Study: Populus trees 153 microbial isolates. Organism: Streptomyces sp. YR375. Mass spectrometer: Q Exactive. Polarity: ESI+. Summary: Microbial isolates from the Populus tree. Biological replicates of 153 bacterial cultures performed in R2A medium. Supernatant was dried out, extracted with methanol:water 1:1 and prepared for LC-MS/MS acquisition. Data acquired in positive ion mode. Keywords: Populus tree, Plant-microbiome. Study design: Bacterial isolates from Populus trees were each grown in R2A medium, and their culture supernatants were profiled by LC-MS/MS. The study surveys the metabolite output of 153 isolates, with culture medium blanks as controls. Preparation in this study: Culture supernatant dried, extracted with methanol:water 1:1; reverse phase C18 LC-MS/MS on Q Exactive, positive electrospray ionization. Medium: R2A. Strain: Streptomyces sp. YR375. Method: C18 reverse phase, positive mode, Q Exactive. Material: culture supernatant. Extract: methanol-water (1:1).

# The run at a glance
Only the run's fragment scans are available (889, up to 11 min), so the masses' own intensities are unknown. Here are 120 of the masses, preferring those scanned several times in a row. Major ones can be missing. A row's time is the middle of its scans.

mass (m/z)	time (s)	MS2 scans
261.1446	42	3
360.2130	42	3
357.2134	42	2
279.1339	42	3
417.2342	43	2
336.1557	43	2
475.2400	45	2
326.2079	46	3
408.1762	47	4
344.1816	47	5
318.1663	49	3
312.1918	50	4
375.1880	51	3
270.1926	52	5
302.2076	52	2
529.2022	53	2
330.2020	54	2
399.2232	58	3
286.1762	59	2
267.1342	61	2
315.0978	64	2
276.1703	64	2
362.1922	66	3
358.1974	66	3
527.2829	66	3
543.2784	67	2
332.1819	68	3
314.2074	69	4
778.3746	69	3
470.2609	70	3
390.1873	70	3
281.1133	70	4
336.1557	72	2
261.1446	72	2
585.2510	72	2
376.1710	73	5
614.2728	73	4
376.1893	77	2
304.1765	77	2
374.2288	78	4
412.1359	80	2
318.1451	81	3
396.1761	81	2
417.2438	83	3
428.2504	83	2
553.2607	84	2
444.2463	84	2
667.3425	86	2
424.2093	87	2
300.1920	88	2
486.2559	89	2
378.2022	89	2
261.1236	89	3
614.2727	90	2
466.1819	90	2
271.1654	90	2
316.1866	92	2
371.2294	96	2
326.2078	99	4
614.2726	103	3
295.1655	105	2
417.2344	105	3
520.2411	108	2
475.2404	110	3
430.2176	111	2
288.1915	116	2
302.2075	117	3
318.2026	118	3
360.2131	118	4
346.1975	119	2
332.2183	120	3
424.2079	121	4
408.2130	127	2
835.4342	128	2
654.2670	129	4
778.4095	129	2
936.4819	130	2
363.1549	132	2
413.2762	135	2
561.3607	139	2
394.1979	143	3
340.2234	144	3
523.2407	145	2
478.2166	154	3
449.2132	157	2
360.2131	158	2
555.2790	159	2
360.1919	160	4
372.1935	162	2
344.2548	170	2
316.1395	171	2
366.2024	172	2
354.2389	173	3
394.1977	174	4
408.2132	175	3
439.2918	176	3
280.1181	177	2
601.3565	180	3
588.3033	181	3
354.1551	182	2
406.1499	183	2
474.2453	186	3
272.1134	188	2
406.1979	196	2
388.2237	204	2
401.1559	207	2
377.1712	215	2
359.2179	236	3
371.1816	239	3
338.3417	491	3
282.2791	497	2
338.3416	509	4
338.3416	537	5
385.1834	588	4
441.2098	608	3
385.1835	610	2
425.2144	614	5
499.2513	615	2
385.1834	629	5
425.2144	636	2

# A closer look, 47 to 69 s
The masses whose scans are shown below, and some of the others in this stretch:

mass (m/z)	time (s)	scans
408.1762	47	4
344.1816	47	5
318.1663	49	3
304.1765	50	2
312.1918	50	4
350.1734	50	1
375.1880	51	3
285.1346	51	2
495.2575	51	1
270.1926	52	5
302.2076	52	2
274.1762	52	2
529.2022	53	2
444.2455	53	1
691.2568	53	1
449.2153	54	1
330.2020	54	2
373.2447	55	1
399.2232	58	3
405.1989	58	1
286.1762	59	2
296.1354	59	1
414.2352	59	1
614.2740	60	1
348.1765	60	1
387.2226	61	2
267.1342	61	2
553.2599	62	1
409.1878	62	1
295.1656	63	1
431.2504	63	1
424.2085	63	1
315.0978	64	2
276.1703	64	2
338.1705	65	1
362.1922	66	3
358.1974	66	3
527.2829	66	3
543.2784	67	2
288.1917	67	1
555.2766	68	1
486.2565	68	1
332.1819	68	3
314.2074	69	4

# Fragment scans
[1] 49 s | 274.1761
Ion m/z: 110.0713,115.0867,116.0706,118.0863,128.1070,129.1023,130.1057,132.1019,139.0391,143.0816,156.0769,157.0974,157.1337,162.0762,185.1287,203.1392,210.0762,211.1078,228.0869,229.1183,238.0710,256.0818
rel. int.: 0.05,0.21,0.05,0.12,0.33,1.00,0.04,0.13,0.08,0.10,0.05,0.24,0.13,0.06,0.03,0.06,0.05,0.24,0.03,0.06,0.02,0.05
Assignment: Ion formula probably C12H24N3O4+. Class: Carboxylic acids and derivatives.
Peak assignments: 229.1183 = C10H17N2O4+ | 211.1078 = C10H15N2O3+ | 203.1392 = C9H19N2O3+ | 162.0762 = C6H12NO4+ | 157.1337 = C8H17N2O+ | 157.0974 = C7H13N2O2+ | 156.0769 = C6H10N3O2+ | 143.0816 = C6H11N2O2+ | 139.0391 = C7H7O3+ | 132.1019 = C6H14NO2+ | 128.1070 = C7H14NO+ | 118.0863 = C5H12NO2+ | 116.0706 = C5H10NO2+ | 115.0867 = C5H11N2O+ | 110.0713 = C5H8N3+
Possible structures for C12H23N3O4 [M+H]+ (probability): Gly-Val-Val, CC(C)C(NC(=O)C(NC(=O)CN)C(C)C)C(=O)O 0.14 | other 0.86

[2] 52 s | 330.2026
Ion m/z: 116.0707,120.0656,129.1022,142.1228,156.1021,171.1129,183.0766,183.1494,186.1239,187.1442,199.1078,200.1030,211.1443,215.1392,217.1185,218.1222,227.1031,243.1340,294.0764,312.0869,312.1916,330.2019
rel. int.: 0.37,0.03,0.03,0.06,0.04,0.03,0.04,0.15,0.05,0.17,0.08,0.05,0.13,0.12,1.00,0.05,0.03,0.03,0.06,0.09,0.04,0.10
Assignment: Likely formula C15H27N3O5 ([M+H]+, ion C15H28N3O5+).
Peak assignments: 330.2019 = C15H28N3O5+ (precursor) | 312.1916 = C15H26N3O4+ | 217.1185 = C9H17N2O4+ | 215.1392 = C10H19N2O3+ | 211.1443 = C11H19N2O2+ | 200.1030 = C8H14N3O3+ | 199.1078 = C9H15N2O3+ | 187.1442 = C9H19N2O2+ | 186.1239 = C8H16N3O2+ | 183.1494 = C10H19N2O+ | 183.0766 = C8H11N2O3+ | 156.1021 = C8H14NO2+ | 142.1228 = C8H16NO+ | 116.0707 = C5H10NO2+
Possible structures for C15H27N3O5 [M+H]+ (probability): Ile-Pro-Thr, CCC(C)C(N)C(=O)N1CCCC1C(=O)NC(C(=O)O)C(C)O 0.24 | Leu-Pro-Thr, CC(C)CC(N)C(=O)N1CCCC1C(=O)NC(C(=O)O)C(C)O 0.08 | other 0.68

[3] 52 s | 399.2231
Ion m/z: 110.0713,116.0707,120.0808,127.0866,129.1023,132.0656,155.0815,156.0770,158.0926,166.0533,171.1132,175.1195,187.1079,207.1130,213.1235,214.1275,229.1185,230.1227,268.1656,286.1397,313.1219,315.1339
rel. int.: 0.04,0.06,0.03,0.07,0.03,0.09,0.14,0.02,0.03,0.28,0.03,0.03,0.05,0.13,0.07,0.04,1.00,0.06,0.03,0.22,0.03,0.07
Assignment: Likely formula C18H30N4O6 ([M+H]+, ion C18H31N4O6+). Class: Polypeptides.
Peak assignments: 286.1397 = C12H20N3O5+ | 229.1185 = C10H17N2O4+ | 213.1235 = C10H17N2O3+ | 207.1130 = C11H15N2O2+ | 187.1079 = C8H15N2O3+ | 166.0533 = C11H6N2+• | 155.0815 = C7H11N2O2+ | 132.0656 = C5H10NO3+ | 127.0866 = C6H11N2O+ | 116.0707 = C5H10NO2+

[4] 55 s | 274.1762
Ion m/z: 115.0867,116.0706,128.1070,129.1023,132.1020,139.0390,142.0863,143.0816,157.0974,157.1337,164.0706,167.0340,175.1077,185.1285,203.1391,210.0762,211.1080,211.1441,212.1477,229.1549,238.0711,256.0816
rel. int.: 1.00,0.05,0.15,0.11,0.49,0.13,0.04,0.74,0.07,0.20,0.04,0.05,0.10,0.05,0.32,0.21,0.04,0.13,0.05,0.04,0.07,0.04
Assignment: Likely formula C12H23N3O4 ([M+H]+, ion C12H24N3O4+).
Peak assignments: 211.1441 = C11H19N2O2+ | 203.1391 = C9H19N2O3+ | 185.1285 = C9H17N2O2+ | 175.1077 = C7H15N2O3+ | 157.1337 = C8H17N2O+ | 157.0974 = C7H13N2O2+ | 143.0816 = C6H11N2O2+ | 142.0863 = C7H12NO2+ | 139.0390 = C7H7O3+ | 132.1020 = C6H14NO2+ | 128.1070 = C7H14NO+ | 116.0706 = C5H10NO2+ | 115.0867 = C5H11N2O+
Possible structures for C12H23N3O4 [M+H]+ (probability): Ala-Ala-Leu, CC(C)CC(NC(=O)C(C)NC(=O)C(C)N)C(=O)O 0.19 | Ala-Ala-Ile, CCC(C)C(NC(=O)C(C)NC(=O)C(C)N)C(=O)O 0.14 | other 0.67

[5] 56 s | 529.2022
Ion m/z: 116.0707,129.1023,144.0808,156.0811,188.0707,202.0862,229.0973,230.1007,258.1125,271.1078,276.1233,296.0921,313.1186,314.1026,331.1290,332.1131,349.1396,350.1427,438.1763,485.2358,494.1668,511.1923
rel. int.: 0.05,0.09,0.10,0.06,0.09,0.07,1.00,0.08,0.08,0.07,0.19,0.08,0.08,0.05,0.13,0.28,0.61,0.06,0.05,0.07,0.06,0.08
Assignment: Likely formula C23H32N2O12 ([M+H]+, ion C23H33N2O12+).
Peak assignments: 511.1923 = C23H31N2O11+ | 494.1668 = C23H28NO11+ | 438.1763 = C21H28NO9+ | 349.1396 = C17H21N2O6+ | 332.1131 = C17H18NO6+ | 331.1290 = C17H19N2O5+ | 276.1233 = C15H18NO4+ | 271.1078 = C15H15N2O3+ | 258.1125 = C15H16NO3+ | 229.0973 = C13H13N2O2+ | 202.0862 = C12H12NO2+ | 188.0707 = C11H10NO2+ | 156.0811 = C11H10N+ | 144.0808 = C10H10N+ | 116.0707 = C5H10NO2+

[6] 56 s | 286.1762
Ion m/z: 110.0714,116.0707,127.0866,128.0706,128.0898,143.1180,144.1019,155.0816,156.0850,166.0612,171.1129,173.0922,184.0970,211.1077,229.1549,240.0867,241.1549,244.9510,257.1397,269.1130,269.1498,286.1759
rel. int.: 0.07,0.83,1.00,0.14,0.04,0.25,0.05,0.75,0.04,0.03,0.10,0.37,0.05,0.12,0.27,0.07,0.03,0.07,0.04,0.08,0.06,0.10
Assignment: Likely formula C13H23N3O4 ([M+H]+, ion C13H24N3O4+). Class: Polypeptides.
Peak assignments: 286.1759 = C13H24N3O4+ (precursor) | 269.1498 = C13H21N2O4+ | 229.1549 = C11H21N2O3+ | 211.1077 = C10H15N2O3+ | 184.0970 = C9H14NO3+ | 173.0922 = C7H13N2O3+ | 171.1129 = C8H15N2O2+ | 155.0816 = C7H11N2O2+ | 144.1019 = C7H14NO2+ | 143.1180 = C7H15N2O+ | 128.0706 = C6H10NO2+ | 127.0866 = C6H11N2O+ | 116.0707 = C5H10NO2+ | 110.0714 = C5H8N3+
Possible structures for C13H23N3O4 [M+H]+ (probability): Gly-Pro-Ile, CCC(C)C(NC(=O)C1CCCN1C(=O)CN)C(=O)O 0.20 | Gly-Pro-Leu, CC(C)CC(NC(=O)C1CCCN1C(=O)CN)C(=O)O 0.17 | other 0.63

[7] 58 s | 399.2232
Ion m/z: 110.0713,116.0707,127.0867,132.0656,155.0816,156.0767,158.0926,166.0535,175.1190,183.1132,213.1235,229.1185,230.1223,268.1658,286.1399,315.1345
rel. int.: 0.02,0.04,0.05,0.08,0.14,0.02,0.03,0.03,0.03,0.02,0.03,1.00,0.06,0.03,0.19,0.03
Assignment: Likely formula C18H30N4O6 ([M+H]+, ion C18H31N4O6+). Class: Polypeptides.
Peak assignments: 286.1399 = C12H20N3O5+ | 229.1185 = C10H17N2O4+ | 155.0816 = C7H11N2O2+ | 132.0656 = C5H10NO3+ | 127.0867 = C6H11N2O+

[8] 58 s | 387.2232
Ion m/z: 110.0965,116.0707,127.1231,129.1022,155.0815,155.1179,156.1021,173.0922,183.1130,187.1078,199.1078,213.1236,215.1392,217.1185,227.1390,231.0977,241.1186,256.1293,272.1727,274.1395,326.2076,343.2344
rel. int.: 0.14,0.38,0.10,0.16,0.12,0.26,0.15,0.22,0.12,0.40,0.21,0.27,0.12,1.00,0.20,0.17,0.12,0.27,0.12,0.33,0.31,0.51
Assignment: Likely formula C17H30N4O6 ([M+H]+, ion C17H31N4O6+).
Peak assignments: 343.2344 = C16H31N4O4+ | 326.2076 = C16H28N3O4+ | 274.1395 = C11H20N3O5+ | 256.1293 = C11H18N3O4+ | 241.1186 = C11H17N2O4+ | 231.0977 = C9H15N2O5+ | 227.1390 = C11H19N2O3+ | 217.1185 = C9H17N2O4+ | 215.1392 = C10H19N2O3+ | 213.1236 = C10H17N2O3+ | 199.1078 = C9H15N2O3+ | 187.1078 = C8H15N2O3+ | 183.1130 = C9H15N2O2+ | 173.0922 = C7H13N2O3+ | 156.1021 = C8H14NO2+ | 155.1179 = C8H15N2O+ | 155.0815 = C7H11N2O2+ | 127.1231 = C7H15N2+ | 116.0707 = C5H10NO2+ | 110.0965 = C7H12N+

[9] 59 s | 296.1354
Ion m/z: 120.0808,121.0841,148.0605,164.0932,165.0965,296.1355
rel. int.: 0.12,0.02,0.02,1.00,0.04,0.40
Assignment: Likely formula C12H17N5O4 ([M+H]+, ion C12H18N5O4+). Class: Purine nucleosides.
Peak assignments: 296.1355 = C12H18N5O4+ (precursor) | 164.0932 = C7H10N5+
Possible structures for C12H17N5O4 [M+H]+ (probability): N6,N6-Dimethyladenosine, CN(C)c1ncnc2c1ncn2C1OC(CO)C(O)C1O 0.16 | n6-ethyladenosine, CCNc1ncnc2c1ncn2C1OC(CO)C(O)C1O 0.03 | other 0.81

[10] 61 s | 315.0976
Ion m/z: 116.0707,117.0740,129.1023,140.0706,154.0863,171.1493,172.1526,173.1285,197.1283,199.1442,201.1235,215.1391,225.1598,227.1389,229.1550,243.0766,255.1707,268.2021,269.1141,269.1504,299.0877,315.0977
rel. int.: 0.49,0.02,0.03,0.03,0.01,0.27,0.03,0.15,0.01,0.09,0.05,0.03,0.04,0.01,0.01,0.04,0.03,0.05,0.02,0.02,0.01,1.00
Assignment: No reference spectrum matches. No formula scored well. Low-mass fragments fit 140.0706 C7H10NO2+, 116.0707 C5H10NO2+.

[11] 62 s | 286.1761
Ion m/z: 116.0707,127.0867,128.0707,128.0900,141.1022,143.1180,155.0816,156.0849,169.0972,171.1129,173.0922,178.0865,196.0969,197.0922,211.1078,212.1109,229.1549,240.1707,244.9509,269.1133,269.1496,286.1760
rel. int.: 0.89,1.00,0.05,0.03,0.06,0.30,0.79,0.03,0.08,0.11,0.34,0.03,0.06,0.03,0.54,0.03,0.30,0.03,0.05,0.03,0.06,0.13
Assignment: Likely formula C13H23N3O4 ([M+H]+, ion C13H24N3O4+). Class: Polypeptides.
Peak assignments: 286.1760 = C13H24N3O4+ (precursor) | 269.1496 = C13H21N2O4+ | 229.1549 = C11H21N2O3+ | 211.1078 = C10H15N2O3+ | 196.0969 = C10H14NO3+ | 173.0922 = C7H13N2O3+ | 171.1129 = C8H15N2O2+ | 169.0972 = C8H13N2O2+ | 155.0816 = C7H11N2O2+ | 143.1180 = C7H15N2O+ | 141.1022 = C7H13N2O+ | 128.0707 = C6H10NO2+ | 127.0867 = C6H11N2O+ | 116.0707 = C5H10NO2+
Possible structures for C13H23N3O4 [M+H]+ (probability): Gly-Pro-Ile, CCC(C)C(NC(=O)C1CCCN1C(=O)CN)C(=O)O 0.20 | Gly-Pro-Leu, CC(C)CC(NC(=O)C1CCCN1C(=O)CN)C(=O)O 0.17 | other 0.63

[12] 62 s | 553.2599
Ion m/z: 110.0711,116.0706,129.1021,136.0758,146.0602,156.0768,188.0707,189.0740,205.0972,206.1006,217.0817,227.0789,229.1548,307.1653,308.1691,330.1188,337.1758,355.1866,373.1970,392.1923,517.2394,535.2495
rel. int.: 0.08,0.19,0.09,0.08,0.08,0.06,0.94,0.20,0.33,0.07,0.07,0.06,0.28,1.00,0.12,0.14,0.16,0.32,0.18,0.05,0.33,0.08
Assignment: Likely formula C22H38N6O9 ([M+Na]+, ion C22H38N6NaO9+). This ion alone may not settle the call.
Peak assignments: 535.2495 = C22H36N6NaO8+ | 337.1758 = C17H25N2O5+ | 330.1188 = C14H20NO8+ | 307.1653 = C16H23N2O4+ | 229.1548 = C11H21N2O3+ | 227.0789 = C11H12N2NaO2+ | 205.0972 = C11H13N2O2+ | 188.0707 = C11H10NO2+ | 156.0768 = C6H10N3O2+ | 146.0602 = C9H8NO+ | 136.0758 = C8H10NO+ | 116.0706 = C5H10NO2+ | 110.0711 = C5H8N3+

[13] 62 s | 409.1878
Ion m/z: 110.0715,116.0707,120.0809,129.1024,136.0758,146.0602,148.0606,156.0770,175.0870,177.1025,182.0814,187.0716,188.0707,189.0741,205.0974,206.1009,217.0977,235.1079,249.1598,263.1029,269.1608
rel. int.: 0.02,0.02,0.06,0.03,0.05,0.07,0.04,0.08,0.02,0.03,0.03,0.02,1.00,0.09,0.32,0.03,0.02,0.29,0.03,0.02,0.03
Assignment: Likely formula C22H24N4O4 ([M+H]+, ion C22H25N4O4+). Class: Carboxylic acids and derivatives.
Peak assignments: 235.1079 = C12H15N2O3+ | 205.0974 = C11H13N2O2+ | 188.0707 = C11H10NO2+ | 156.0770 = C6H10N3O2+ | 148.0606 = C5H10NO4+ | 146.0602 = C9H8NO+ | 136.0758 = C8H10NO+
Possible structures for C22H24N4O4 [M+H]+ (probability): NCC(=O)NC(Cc1ccccc1)C(=O)NC(Cc1c[nH]c2ccccc12)C(=O)O 0.33 | NC(Cc1ccccc1)C(=O)NCC(=O)NC(Cc1c[nH]c2ccccc12)C(=O)O 0.09 | other 0.58

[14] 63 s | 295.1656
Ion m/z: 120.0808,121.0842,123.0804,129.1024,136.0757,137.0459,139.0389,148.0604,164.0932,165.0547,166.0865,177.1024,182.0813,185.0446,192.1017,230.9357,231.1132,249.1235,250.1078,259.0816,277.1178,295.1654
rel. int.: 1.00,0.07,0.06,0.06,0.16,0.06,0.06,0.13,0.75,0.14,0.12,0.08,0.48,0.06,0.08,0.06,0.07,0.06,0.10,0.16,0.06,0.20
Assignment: Likely formula C15H22N2O4 ([M+H]+, ion C15H23N2O4+).
Peak assignments: 295.1654 = C15H23N2O4+ (precursor) | 250.1078 = C13H16NO4+ | 249.1235 = C13H17N2O3+ | 231.1132 = C13H15N2O2+ | 192.1017 = C11H14NO2+ | 182.0813 = C9H12NO3+ | 177.1024 = C10H13N2O+ | 166.0865 = C9H12NO2+ | 165.0547 = C9H9O3+ | 148.0604 = C5H10NO4+ | 139.0389 = C7H7O3+ | 136.0757 = C8H10NO+ | 123.0804 = C8H11O+

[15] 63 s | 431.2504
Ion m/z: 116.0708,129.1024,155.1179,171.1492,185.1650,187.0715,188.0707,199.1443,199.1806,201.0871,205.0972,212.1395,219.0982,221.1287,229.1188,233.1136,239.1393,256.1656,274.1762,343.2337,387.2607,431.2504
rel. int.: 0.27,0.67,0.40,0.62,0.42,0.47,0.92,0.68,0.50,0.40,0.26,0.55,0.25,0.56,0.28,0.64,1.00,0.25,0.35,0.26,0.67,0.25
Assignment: Likely formula C19H34N4O7 ([M+H]+, ion C19H35N4O7+).
Peak assignments: 431.2504 = C19H35N4O7+ (precursor) | 387.2607 = C18H35N4O5+ | 343.2337 = C16H31N4O4+ | 274.1762 = C12H24N3O4+ | 256.1656 = C12H22N3O3+ | 239.1393 = C12H19N2O3+ | 233.1136 = C9H17N2O5+ | 229.1188 = C10H17N2O4+ | 221.1287 = C12H17N2O2+ | 219.0982 = C8H15N2O5+ | 212.1395 = C10H18N3O2+ | 205.0972 = C11H13N2O2+ | 201.0871 = C8H13N2O4+ | 199.1806 = C11H23N2O+ | 199.1443 = C10H19N2O2+ | 188.0707 = C11H10NO2+ | 187.0715 = C7H11N2O4+ | 185.1650 = C10H21N2O+ | 171.1492 = C9H19N2O+ | 155.1179 = C8H15N2O+ | 116.0708 = C5H10NO2+

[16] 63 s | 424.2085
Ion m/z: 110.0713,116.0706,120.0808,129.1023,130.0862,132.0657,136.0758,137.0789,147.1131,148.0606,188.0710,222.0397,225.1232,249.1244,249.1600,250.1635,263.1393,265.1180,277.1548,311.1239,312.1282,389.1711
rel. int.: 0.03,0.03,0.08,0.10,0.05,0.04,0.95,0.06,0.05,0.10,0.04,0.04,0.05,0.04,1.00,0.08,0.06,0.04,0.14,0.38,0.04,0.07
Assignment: Likely formula C20H29N3O7 ([M+H]+, ion C20H30N3O7+). Class: Polypeptides.
Peak assignments: 389.1711 = C20H25N2O6+ | 311.1239 = C14H19N2O6+ | 277.1548 = C15H21N2O3+ | 265.1180 = C13H17N2O4+ | 263.1393 = C14H19N2O3+ | 249.1600 = C14H21N2O2+ | 249.1244 = C13H17N2O3+ | 225.1232 = C11H17N2O3+ | 222.0397 = C10H8NO5+ | 148.0606 = C5H10NO4+ | 147.1131 = C6H15N2O2+ | 136.0758 = C8H10NO+ | 130.0862 = C6H12NO2+
Possible structures for C20H29N3O7 [M+H]+ (probability): Tyr-Leu-Glu, CC(C)CC(NC(=O)C(N)Cc1ccc(O)cc1)C(=O)NC(CCC(=O)O)C(=O)O 0.10 | Leu-Tyr-Glu, CC(C)CC(N)C(=O)NC(Cc1ccc(O)cc1)C(=O)NC(CCC(=O)O)C(=O)O 0.04 | other 0.86

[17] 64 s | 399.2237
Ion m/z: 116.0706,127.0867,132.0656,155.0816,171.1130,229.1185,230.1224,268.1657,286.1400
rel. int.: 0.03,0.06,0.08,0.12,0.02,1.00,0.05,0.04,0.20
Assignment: Likely formula C18H30N4O6 ([M+H]+, ion C18H31N4O6+). Class: Polypeptides.
Peak assignments: 286.1400 = C12H20N3O5+ | 229.1185 = C10H17N2O4+ | 155.0816 = C7H11N2O2+ | 132.0656 = C5H10NO3+ | 127.0867 = C6H11N2O+

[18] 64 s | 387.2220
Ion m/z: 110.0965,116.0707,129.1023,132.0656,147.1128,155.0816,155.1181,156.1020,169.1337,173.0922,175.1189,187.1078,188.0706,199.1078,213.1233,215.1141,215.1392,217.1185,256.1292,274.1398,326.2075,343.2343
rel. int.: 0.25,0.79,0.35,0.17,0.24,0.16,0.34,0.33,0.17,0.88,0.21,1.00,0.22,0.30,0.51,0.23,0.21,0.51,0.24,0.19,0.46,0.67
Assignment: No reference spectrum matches. No formula scored well. Low-mass fragments fit 173.0922 C7H13N2O3+, 169.1337 C9H17N2O+, 156.1020 C8H14NO2+, 155.1181 C8H15N2O+, 155.0816 C7H11N2O2+, 147.1128 C6H15N2O2+, 132.0656 C5H10NO3+, 116.0707 C5H10NO2+, 110.0965 C7H12N+.

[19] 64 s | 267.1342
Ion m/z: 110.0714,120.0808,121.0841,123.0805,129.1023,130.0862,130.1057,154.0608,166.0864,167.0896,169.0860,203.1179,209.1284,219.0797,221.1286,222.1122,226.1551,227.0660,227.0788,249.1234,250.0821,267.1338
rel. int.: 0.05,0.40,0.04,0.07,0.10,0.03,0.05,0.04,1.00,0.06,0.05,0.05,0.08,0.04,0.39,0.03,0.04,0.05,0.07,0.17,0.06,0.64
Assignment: Ion formula C13H19N2O4+; adduct and structure open. Class: Carboxylic acids and derivatives.
Peak assignments: 267.1338 = C13H19N2O4+ (precursor) | 249.1234 = C13H17N2O3+ | 221.1286 = C12H17N2O2+ | 209.1284 = C11H17N2O2+ | 203.1179 = C12H15N2O+ | 169.0860 = C9H13O3+ | 166.0864 = C9H12NO2+ | 123.0805 = C8H11O+

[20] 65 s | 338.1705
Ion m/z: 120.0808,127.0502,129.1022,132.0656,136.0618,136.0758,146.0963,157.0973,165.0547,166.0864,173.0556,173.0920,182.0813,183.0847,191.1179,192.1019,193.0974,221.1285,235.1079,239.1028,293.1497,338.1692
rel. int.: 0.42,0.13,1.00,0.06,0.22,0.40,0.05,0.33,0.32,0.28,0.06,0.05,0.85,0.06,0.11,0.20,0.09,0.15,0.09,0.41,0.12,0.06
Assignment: Likely formula C16H23N3O5 ([M+H]+, ion C16H24N3O5+).
Peak assignments: 338.1692 = C16H24N3O5+ (precursor) | 293.1497 = C15H21N2O4+ | 239.1028 = C11H15N2O4+ | 235.1079 = C12H15N2O3+ | 221.1285 = C12H17N2O2+ | 193.0974 = C10H13N2O2+ | 192.1019 = C11H14NO2+ | 191.1179 = C11H15N2O+ | 182.0813 = C9H12NO3+ | 173.0920 = C7H13N2O3+ | 173.0556 = C6H9N2O4+ | 166.0864 = C9H12NO2+ | 165.0547 = C9H9O3+ | 157.0973 = C7H13N2O2+ | 146.0963 = C10H12N+ | 136.0758 = C8H10NO+ | 132.0656 = C5H10NO3+ | 127.0502 = C5H7N2O2+
Possible structures for C16H23N3O5 [M+H]+ (probability): Val-Gly-Tyr, CC(C)C(N)C(=O)NCC(=O)NC(Cc1ccc(O)cc1)C(=O)O 0.45 | Gly-Val-Tyr, CC(C)C(NC(=O)CN)C(=O)NC(Cc1ccc(O)cc1)C(=O)O 0.13 | other 0.42

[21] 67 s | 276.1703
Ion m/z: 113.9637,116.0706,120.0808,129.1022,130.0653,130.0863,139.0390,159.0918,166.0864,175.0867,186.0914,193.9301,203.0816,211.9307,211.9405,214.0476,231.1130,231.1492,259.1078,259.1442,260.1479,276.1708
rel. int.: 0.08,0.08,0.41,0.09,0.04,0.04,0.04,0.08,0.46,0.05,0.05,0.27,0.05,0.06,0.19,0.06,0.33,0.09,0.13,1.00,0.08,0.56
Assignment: Ion formula probably C15H22N3O2+.
Peak assignments: 276.1708 = C15H22N3O2+ (precursor) | 259.1442 = C15H19N2O2+ | 231.1492 = C14H19N2O+ | 231.1130 = C13H15N2O2+ | 203.0816 = C11H11N2O2+ | 186.0914 = C12H12NO+ | 175.0867 = C10H11N2O+ | 166.0864 = C9H12NO2+ | 159.0918 = C10H11N2+ | 130.0863 = C6H12NO2+ | 130.0653 = C9H8N+ | 116.0706 = C5H10NO2+
Possible structures for C15H21N3O2 [M+H]+ (probability): 3-(4-aminobutyl)-6-benzylpiperazine-2,5-dione, NCCCCC1NC(=O)C(Cc2ccccc2)NC1=O 0.28 | other 0.72

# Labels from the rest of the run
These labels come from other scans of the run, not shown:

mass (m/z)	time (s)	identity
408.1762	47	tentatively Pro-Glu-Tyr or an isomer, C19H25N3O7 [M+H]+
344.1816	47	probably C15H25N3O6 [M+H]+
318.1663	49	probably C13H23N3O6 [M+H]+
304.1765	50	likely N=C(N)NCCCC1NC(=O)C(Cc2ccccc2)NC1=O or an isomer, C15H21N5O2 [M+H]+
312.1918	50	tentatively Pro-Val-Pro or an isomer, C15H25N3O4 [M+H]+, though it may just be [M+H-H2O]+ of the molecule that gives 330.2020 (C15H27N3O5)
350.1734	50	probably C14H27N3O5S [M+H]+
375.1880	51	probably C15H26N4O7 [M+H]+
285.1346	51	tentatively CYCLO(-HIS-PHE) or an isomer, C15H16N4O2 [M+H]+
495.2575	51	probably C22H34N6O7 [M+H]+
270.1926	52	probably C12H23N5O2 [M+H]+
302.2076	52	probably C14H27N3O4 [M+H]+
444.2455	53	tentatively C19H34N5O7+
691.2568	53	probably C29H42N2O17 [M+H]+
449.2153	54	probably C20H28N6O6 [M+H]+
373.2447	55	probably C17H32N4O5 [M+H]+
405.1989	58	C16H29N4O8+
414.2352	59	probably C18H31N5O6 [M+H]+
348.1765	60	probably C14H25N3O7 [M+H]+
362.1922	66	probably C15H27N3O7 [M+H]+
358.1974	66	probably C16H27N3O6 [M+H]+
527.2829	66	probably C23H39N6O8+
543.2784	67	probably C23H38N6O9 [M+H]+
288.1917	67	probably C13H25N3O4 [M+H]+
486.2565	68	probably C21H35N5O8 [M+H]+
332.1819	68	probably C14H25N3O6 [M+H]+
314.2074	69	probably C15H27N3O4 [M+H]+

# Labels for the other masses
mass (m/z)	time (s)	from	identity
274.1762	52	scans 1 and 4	probably C12H23N3O4 [M+H]+
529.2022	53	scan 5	probably C23H32N2O12 [M+H]+
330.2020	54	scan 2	probably C15H27N3O5 [M+H]+
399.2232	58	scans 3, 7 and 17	probably C18H30N4O6 [M+H]+
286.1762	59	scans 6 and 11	probably C13H23N3O4 [M+H]+
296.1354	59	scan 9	probably C12H17N5O4 [M+H]+
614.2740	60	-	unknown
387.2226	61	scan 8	probably C17H30N4O6 [M+H]+
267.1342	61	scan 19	C13H19N2O4+
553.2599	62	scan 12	probably C22H38N6O9 [M+Na]+
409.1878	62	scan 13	probably C22H24N4O4 [M+H]+
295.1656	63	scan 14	probably C15H22N2O4 [M+H]+
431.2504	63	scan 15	probably C19H34N4O7 [M+H]+
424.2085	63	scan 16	probably C20H29N3O7 [M+H]+
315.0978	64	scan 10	unknown
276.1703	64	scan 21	tentatively C15H22N3O2+
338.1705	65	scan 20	probably C16H23N3O5 [M+H]+
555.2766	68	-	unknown